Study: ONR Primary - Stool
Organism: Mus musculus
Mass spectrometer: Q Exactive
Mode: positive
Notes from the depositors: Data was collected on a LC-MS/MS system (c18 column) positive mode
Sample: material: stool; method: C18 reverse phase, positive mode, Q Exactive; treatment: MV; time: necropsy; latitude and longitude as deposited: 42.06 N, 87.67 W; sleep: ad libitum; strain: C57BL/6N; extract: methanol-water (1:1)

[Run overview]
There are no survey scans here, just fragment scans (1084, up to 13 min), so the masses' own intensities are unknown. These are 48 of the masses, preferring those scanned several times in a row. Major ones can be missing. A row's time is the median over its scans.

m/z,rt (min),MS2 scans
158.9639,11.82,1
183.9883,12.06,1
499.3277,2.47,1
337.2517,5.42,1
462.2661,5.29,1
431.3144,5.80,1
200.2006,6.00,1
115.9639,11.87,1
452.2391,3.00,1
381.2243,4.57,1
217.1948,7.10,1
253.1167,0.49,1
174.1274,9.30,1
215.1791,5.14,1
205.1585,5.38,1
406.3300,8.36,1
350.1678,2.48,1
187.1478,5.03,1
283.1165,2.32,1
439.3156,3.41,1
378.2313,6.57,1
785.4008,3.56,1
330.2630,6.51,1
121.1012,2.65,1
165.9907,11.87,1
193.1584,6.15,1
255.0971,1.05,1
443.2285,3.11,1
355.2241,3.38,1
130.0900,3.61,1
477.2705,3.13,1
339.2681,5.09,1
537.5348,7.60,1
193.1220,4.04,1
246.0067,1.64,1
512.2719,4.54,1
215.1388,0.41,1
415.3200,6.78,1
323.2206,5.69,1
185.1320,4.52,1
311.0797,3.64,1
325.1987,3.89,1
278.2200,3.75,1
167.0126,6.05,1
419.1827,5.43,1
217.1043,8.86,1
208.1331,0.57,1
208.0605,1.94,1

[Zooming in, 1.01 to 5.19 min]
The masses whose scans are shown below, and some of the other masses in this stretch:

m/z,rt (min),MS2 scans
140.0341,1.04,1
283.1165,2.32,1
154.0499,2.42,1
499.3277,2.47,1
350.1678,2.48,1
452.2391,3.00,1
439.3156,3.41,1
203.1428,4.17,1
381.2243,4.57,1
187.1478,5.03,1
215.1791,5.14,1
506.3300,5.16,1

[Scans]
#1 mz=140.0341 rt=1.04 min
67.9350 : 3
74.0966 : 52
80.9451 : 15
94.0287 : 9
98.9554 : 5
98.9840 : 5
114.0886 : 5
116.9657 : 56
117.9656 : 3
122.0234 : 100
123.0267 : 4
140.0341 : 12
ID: C6H6NO3+; most likely C6H5NO3 as [M+H]+. No structure assigned.

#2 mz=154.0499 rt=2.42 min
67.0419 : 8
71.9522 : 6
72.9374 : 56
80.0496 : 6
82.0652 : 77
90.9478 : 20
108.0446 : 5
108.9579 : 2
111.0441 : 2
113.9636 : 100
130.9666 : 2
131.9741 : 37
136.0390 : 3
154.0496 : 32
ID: Reads as inorganic or metal-containing ion. (p = 0.80)

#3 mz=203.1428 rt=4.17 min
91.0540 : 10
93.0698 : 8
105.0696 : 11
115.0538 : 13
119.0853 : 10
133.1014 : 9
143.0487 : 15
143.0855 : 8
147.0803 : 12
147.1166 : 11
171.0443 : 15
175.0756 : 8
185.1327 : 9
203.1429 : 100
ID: Ion formula C14H19O+; adduct and structure open. (p = 0.92).
Peaks: 91.0540: C7H7+; 93.0698: C7H9+; 105.0696: C8H9+ (C6H10O lost); 115.0538: C9H7+ (C5H12O lost); 119.0853: C9H11+ (C5H8O lost); 133.1014: C10H13+ (C4H6O lost); 143.0855: C11H11+ (C3H8O lost); 147.0803: C10H11O+ (C4H8 lost); 147.1166: C11H15+ (C3H4O lost); 185.1327: C14H17+ (H2O lost); 203.1429: C14H19O+ (precursor)
Ranked candidates for C14H18O [M+H]+: Jasminaldehyde, CCCCCC(C=O)=Cc1ccccc1: 0.32; C=C(C)C1CCC2(C)C=CC(=O)C=C2C1: 0.05; other: 0.63

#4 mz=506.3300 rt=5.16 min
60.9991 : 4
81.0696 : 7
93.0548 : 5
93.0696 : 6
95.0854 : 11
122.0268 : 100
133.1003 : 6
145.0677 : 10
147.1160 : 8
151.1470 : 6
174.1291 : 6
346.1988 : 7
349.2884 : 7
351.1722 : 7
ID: Best ion formula, uncertain: C29H48NO4S+. (p = 0.53).
Peaks: 81.0696: C6H9+; 93.0548: C3H9O3+; 93.0696: C7H9+; 95.0854: C7H11+; 122.0268: C3H8NO2S+; 133.1003: C10H13+; 145.0677: C7H13OS+; 147.1160: C11H15+; 151.1470: C11H19+; 349.2884: C26H37+

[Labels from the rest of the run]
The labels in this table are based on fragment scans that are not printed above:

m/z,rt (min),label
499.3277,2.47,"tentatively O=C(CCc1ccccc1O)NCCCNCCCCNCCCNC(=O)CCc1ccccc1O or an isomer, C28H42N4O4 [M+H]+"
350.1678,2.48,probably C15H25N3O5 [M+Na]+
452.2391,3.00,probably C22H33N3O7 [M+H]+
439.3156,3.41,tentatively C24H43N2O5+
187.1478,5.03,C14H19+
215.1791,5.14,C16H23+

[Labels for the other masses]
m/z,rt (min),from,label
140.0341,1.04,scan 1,probably C6H5NO3 [M+H]+
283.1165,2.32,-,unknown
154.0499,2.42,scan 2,probably an inorganic or metal-containing ion
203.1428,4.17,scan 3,C14H19O+
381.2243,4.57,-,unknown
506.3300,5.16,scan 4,tentatively C29H48NO4S+